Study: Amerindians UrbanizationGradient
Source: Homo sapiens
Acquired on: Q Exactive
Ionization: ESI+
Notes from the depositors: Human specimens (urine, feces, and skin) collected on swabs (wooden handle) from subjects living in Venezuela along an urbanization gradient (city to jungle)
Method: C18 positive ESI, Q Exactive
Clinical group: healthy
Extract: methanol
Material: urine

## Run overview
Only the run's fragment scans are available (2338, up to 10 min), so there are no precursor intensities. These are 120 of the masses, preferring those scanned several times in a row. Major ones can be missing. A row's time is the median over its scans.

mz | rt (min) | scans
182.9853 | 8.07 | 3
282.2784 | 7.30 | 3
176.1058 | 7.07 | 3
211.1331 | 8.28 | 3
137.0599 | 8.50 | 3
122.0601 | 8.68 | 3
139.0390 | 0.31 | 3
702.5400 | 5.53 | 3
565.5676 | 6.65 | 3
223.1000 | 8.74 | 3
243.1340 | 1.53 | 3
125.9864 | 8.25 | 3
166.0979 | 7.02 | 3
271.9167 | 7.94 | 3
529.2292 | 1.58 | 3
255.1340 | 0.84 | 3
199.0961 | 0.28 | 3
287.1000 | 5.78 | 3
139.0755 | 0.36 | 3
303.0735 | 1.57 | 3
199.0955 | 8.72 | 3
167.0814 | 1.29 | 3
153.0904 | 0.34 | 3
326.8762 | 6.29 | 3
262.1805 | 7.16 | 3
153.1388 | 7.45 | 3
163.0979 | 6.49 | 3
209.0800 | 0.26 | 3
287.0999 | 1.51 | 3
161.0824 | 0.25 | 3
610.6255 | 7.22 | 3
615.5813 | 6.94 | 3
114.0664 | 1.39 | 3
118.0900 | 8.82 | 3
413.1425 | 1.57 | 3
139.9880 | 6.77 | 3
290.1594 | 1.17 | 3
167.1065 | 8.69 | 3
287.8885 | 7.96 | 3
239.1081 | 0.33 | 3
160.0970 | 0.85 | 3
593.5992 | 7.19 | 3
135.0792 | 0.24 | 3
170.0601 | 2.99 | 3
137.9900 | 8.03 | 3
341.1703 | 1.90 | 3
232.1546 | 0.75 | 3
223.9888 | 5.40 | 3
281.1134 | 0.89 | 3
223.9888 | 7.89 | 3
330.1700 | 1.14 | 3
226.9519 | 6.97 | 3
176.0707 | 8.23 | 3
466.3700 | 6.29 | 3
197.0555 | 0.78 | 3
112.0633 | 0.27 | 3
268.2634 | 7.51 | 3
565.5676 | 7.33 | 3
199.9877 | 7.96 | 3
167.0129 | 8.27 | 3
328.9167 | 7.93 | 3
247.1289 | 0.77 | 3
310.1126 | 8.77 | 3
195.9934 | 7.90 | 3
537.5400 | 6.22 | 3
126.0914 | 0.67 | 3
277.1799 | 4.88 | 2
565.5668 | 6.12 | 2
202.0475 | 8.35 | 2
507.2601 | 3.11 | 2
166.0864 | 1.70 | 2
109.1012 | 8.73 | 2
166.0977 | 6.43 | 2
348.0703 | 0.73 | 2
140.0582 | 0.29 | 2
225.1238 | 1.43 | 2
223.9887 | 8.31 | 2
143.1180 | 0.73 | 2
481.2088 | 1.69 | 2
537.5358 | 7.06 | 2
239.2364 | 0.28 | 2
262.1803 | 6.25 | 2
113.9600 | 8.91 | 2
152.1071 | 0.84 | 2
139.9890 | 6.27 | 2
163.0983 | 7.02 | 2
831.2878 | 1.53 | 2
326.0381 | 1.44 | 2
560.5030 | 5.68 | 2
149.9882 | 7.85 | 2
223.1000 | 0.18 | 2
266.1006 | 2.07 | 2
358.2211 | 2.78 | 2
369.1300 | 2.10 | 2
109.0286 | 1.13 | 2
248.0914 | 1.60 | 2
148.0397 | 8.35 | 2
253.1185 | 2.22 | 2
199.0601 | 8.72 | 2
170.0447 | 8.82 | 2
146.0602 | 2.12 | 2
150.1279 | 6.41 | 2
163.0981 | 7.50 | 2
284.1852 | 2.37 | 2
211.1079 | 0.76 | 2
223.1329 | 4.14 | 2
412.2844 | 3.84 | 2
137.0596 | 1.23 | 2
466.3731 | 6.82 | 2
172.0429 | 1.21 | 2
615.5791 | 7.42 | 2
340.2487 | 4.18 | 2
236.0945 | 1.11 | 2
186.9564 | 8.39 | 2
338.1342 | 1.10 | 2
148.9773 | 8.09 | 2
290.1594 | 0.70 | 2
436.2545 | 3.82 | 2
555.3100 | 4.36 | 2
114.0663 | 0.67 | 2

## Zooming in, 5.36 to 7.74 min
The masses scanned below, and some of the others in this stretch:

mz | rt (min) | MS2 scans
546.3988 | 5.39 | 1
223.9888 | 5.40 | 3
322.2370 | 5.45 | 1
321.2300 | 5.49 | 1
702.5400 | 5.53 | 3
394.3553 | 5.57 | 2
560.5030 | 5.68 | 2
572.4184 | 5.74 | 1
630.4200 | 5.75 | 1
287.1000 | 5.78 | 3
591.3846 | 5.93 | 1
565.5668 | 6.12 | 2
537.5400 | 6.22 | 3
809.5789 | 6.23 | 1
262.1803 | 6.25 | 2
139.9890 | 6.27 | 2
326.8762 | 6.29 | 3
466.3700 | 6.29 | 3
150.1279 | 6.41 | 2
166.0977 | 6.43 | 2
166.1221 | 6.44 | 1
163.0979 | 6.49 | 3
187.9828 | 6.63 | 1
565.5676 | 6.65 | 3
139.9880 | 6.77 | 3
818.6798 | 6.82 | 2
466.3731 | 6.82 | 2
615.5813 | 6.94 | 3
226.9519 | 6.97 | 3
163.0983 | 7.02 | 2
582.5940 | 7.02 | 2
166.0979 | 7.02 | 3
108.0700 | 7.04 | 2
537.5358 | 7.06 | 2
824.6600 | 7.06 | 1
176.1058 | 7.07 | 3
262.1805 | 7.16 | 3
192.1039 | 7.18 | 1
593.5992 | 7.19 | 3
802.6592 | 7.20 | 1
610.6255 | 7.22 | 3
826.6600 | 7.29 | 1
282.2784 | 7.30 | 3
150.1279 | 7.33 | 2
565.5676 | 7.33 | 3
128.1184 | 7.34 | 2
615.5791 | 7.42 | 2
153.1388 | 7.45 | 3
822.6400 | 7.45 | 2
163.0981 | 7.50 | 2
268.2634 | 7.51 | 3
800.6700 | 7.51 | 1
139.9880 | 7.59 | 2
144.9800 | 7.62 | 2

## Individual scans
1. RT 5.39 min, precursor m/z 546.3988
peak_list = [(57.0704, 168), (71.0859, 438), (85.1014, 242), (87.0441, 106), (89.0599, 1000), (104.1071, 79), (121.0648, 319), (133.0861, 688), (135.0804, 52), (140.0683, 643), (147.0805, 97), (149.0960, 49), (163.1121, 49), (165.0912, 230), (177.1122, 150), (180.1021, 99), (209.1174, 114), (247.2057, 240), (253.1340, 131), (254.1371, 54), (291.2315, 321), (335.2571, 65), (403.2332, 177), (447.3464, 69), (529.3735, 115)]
Tentatively CCCCCCCCCc1ccc(OCCOCCOCCOCCOCCOCCOCCO)cc1 or a related isomer (C29H52O8, [M+NH4]+). Estimated probability 0.52. Likely class: Benzene and substituted derivatives.
Ranked candidates for C29H52O8 [M+NH4]+:
CCCCCCCCCc1ccc(OCCOCCOCCOCCOCCOCCOCCO)cc1, p=0.21
CCCCCCC(C)(C)c1ccc(OCCOCCOCCOCCOCCOCCOCCO)cc1, p=0.18
none of these, p=0.61
Assigned peaks:
57.0704 C4H9+
71.0859 C5H11+
85.1014 C6H13+
87.0441 C4H7O2+
121.0648 C8H9O+
135.0804 C9H11O+
147.0805 C10H11O+
149.0960 C10H13O+
163.1121 C11H15O+
165.0912 C10H13O2+
180.1021 C10H14NO2+
209.1174 C12H17O3+
247.2057 C17H27O+
291.2315 C19H31O2+
403.2332 C20H35O8+
447.3464 C28H47O4+
529.3735 C29H53O8+ loss of NH3

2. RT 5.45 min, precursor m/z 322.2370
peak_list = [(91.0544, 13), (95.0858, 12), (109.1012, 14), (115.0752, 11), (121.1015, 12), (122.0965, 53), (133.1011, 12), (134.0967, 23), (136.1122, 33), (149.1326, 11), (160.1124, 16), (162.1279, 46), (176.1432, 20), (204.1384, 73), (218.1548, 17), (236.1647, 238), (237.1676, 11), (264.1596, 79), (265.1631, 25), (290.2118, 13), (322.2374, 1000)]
Best ion formula, uncertain: C19H32NO3+. Estimated probability 0.58.
Assigned peaks:
91.0544 C7H7+
95.0858 C7H11+
109.1012 C8H13+
115.0752 C6H11O2+
121.1015 C9H13+
122.0965 C8H12N+
133.1011 C10H13+
134.0967 C9H12N+
136.1122 C9H14N+
149.1326 C11H17+
160.1124 C11H14N+
162.1279 C11H16N+
176.1432 C12H18N+
204.1384 C13H18NO+
218.1548 C14H20NO+
236.1647 C14H22NO2+ loss of C5H10O
264.1596 C15H22NO3+ loss of C4H10
290.2118 C18H28NO2+ loss of CH4O
322.2374 C19H32NO3+ precursor

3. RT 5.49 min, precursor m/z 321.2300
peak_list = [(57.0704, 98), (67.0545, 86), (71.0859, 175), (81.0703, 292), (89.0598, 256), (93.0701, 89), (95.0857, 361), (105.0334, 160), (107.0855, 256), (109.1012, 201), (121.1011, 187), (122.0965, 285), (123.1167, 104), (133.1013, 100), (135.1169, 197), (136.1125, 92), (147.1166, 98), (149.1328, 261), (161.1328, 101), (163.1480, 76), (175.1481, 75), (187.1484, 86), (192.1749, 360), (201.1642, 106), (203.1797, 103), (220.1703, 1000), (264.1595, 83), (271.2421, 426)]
Small ions: 163.1480 C12H19+, 161.1328 C12H17+, 149.1328 C11H17+, 147.1166 C11H15+, 136.1125 C9H14N+, 135.1169 C10H15+, 133.1013 C10H13+, 123.1167 C9H15+, 122.0965 C8H12N+, 121.1011 C9H13+, 109.1012 C8H13+, 107.0855 C8H11+, 95.0857 C7H11+, 93.0701 C7H9+, 89.0598 C4H9O2+, 81.0703 C6H9+, 71.0859 C5H11+, 67.0545 C5H7+, 57.0704 C4H9+. Possible markers: 89.0598 (polyethylene glycol unit). No formula scored well. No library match.

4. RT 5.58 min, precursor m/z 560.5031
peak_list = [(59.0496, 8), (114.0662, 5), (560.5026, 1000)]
Tentatively the lipid Cer 34:1;O2 (C34H67NO3, [M+Na]+). Another ion of the same compound would help confirm this. Estimated probability 0.63.
Assigned peaks:
59.0496 C3H7O+
560.5026 C34H67NNaO3+ precursor

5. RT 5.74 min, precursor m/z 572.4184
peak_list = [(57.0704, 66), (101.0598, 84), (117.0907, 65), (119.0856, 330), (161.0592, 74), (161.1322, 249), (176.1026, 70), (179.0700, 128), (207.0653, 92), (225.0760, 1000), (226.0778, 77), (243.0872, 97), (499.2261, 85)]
Small ions: 161.1322 C12H17+, 119.0856 C9H11+, 57.0704 C4H9+. No formula scored well. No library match.

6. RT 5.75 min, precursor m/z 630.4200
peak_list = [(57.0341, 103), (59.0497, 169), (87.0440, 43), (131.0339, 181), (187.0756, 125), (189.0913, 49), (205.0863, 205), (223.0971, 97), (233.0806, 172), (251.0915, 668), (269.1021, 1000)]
Small ions: 59.0497 C3H7O+, 57.0341 C3H5O+. No formula scored well. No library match.

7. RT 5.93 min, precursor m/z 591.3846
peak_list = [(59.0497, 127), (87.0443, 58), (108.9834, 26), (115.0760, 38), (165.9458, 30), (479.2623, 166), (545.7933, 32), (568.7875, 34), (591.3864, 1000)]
Small ions: 115.0760 C6H11O2+, 87.0443 C4H7O2+, 59.0497 C3H7O+. No formula scored well. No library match.

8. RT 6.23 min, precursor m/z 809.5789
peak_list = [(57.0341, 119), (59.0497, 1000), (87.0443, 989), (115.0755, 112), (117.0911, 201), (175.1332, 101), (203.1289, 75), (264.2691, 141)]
Small ions: 87.0443 C4H7O2+, 59.0497 C3H7O+, 57.0341 C3H5O+. No formula scored well. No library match.

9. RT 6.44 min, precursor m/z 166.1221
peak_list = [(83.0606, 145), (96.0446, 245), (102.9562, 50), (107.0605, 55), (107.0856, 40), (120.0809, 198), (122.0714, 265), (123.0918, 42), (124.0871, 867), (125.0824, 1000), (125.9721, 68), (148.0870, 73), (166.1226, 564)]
Precursor loses C2H6O to 120.0809. Small ions: 120.0809 C8H10N+, 107.0605 C6H7N2+. Possible markers: 120.0809 (phenylalanine immonium). No formula scored well. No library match.

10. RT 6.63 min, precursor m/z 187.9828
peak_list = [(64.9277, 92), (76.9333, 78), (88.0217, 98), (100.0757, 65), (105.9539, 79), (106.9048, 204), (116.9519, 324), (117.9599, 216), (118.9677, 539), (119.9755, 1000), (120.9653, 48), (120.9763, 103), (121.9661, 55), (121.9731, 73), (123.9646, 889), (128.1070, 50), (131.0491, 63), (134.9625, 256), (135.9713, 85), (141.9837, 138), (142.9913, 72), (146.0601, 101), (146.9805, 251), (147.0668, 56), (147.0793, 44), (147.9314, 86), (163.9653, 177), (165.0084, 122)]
Likely inorganic or metal-containing ion. Estimated probability 0.80.

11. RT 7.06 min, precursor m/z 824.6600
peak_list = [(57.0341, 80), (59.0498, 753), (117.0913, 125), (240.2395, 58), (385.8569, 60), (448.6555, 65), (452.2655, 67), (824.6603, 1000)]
Likely the lipid HexCer 40:0;O3 (C46H91NO9, [M+Na]+). Another ion of the same compound would help confirm this. Estimated probability 0.79.
Assigned peaks:
57.0341 C3H5O+
59.0498 C3H7O+
117.0913 C6H13O2+
824.6603 C46H91NNaO9+ precursor

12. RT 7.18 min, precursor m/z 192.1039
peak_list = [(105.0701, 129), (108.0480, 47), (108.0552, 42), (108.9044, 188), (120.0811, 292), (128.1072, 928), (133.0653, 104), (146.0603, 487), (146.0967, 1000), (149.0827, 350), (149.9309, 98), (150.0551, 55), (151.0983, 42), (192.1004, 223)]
Small ions: 146.0967 C10H12N+, 120.0811 C8H10N+, 105.0701 C8H9+. Possible markers: 120.0811 (phenylalanine immonium). No formula scored well. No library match.

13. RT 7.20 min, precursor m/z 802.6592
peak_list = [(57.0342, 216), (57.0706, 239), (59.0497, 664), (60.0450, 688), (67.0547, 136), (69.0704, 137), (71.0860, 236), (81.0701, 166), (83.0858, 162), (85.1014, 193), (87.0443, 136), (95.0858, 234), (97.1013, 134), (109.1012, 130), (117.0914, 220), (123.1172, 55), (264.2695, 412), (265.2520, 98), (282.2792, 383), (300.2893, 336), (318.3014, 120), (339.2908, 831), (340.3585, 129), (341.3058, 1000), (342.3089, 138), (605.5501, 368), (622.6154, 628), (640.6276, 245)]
Small ions: 123.1172 C9H15+, 109.1012 C8H13+, 97.1013 C7H13+, 95.0858 C7H11+, 87.0443 C4H7O2+, 85.1014 C6H13+, 83.0858 C6H11+, 81.0701 C6H9+, 71.0860 C5H11+, 69.0704 C5H9+, 67.0547 C5H7+, 60.0450 C2H6NO+, 59.0497 C3H7O+, 57.0706 C4H9+, 57.0342 C3H5O+. No formula scored well. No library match.

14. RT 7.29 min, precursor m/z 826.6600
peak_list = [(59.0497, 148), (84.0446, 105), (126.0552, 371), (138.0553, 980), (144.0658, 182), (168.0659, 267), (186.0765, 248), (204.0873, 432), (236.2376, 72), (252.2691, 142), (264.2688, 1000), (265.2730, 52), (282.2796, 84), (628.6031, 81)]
C44H92NO12+; most likely C22H44O6 as [2M+NH4]+. No structure assigned. Another ion of the same compound would help confirm this. Estimated probability 0.70.
Assigned peaks:
59.0497 C3H7O+
84.0446 C4H6NO+
126.0552 C6H8NO2+
138.0553 C7H8NO2+
144.0658 C6H10NO3+
168.0659 C8H10NO3+
186.0765 C8H12NO4+
204.0873 C8H14NO5+
236.2376 C16H30N+
252.2691 C17H34N+
264.2688 C18H34N+
282.2796 C18H36NO+
628.6031 C42H78NO2+

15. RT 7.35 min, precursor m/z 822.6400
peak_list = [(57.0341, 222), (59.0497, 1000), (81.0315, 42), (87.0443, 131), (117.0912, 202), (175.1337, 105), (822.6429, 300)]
Best ion formula, uncertain: C46H89NNaO9+. Another ion of the same compound would help confirm this. Estimated probability 0.52.
Assigned peaks:
57.0341 C3H5O+
59.0497 C3H7O+
81.0315 C3H6NaO+
87.0443 C4H7O2+
117.0912 C6H13O2+
175.1337 C9H19O3+
822.6429 C46H89NNaO9+ precursor

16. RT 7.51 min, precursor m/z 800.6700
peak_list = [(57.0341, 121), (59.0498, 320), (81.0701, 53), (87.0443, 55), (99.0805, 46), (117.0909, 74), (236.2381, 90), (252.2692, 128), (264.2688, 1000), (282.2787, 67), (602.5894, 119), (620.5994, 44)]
Small ions: 87.0443 C4H7O2+, 81.0701 C6H9+, 59.0498 C3H7O+, 57.0341 C3H5O+. No formula scored well. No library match.

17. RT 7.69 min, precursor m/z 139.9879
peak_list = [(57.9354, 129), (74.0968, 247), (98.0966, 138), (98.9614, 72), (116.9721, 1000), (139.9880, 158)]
Reads as nickel adduct ion (NiC4H6N2+). Estimated probability 0.60.

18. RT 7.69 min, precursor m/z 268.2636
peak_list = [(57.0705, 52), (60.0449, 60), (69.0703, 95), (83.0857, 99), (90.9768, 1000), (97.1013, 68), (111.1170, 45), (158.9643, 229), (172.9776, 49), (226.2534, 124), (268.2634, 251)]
Best ion formula, uncertain: C17H34NO+. Much of the strong signal is not assigned to this ion.

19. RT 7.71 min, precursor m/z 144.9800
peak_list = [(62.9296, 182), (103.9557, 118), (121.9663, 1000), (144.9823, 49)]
Likely inorganic or metal-containing ion. A better scan would help confirm this. Estimated probability 0.68.

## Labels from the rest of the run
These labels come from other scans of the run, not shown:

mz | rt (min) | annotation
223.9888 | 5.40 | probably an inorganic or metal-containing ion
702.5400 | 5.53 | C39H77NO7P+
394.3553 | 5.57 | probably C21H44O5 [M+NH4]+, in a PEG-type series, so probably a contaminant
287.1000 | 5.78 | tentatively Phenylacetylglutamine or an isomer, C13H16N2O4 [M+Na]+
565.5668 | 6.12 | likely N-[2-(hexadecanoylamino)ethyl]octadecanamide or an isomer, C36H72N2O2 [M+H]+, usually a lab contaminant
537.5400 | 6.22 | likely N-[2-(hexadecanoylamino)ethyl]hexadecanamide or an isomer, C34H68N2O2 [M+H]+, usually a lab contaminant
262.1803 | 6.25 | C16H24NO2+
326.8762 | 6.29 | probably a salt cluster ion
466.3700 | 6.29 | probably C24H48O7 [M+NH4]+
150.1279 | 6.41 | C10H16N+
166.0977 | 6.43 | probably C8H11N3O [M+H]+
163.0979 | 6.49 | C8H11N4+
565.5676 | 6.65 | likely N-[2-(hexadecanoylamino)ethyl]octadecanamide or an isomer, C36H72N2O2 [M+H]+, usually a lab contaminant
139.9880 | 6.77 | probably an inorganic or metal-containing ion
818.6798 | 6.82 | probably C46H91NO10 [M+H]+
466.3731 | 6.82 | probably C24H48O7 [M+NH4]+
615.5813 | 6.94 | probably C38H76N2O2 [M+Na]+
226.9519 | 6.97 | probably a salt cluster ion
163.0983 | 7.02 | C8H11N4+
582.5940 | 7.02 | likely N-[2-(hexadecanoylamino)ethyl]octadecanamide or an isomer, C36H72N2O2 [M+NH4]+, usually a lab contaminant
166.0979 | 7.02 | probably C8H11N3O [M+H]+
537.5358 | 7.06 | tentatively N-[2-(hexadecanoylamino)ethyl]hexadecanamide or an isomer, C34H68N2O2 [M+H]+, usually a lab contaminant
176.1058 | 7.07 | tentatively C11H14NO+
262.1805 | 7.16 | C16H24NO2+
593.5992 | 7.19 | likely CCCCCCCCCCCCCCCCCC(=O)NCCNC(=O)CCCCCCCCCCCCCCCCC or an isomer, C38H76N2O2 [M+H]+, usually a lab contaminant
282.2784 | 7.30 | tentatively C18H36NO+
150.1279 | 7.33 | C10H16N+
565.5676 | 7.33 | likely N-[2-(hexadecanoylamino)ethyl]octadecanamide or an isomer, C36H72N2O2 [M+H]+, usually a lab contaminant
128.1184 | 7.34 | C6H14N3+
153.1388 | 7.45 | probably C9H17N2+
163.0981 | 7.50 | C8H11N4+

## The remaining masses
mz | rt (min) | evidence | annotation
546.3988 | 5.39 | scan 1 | tentatively CCCCCCCCCc1ccc(OCCOCCOCCOCCOCCOCCOCCO)cc1 or an isomer, C29H52O8 [M+NH4]+, usually a lab contaminant
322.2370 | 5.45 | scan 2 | tentatively C19H32NO3+
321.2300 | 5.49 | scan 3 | no label
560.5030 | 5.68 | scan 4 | tentatively Cer 34:1;O2, C34H67NO3 [M+Na]+
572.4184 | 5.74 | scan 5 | no label
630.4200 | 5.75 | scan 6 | no label
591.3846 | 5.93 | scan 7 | no label
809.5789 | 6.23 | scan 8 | no label
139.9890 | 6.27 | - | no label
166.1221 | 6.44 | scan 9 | no label
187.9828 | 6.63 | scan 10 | probably an inorganic or metal-containing ion
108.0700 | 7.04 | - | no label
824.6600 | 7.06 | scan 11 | likely HexCer 40:0;O3, C46H91NO9 [M+Na]+
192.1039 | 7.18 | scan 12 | no label
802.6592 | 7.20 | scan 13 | no label
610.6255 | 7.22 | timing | probably [M+NH4]+ of the molecule that gives 593.5992 (C38H76N2O2), usually a lab contaminant
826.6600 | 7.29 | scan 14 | probably C22H44O6 [2M+NH4]+
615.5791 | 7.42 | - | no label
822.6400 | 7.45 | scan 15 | tentatively C46H89NNaO9+
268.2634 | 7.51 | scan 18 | tentatively C17H34NO+ (the spectrum may be mixed)
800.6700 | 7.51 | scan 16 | no label
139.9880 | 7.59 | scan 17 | probably a nickel adduct ion
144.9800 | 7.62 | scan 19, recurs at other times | probably an inorganic or metal-containing ion (perhaps background, or a peak's tail)

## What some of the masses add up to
- At 7.19 min, 2 masses probably come from one molecule, likely CCCCCCCCCCCCCCCCCC(=O)NCCNC(=O)CCCCCCCCCCCCCCCCC or an isomer (C38H76N2O2), usually a lab contaminant: 593.5992 [M+H]+ and 610.6255 [M+NH4]+.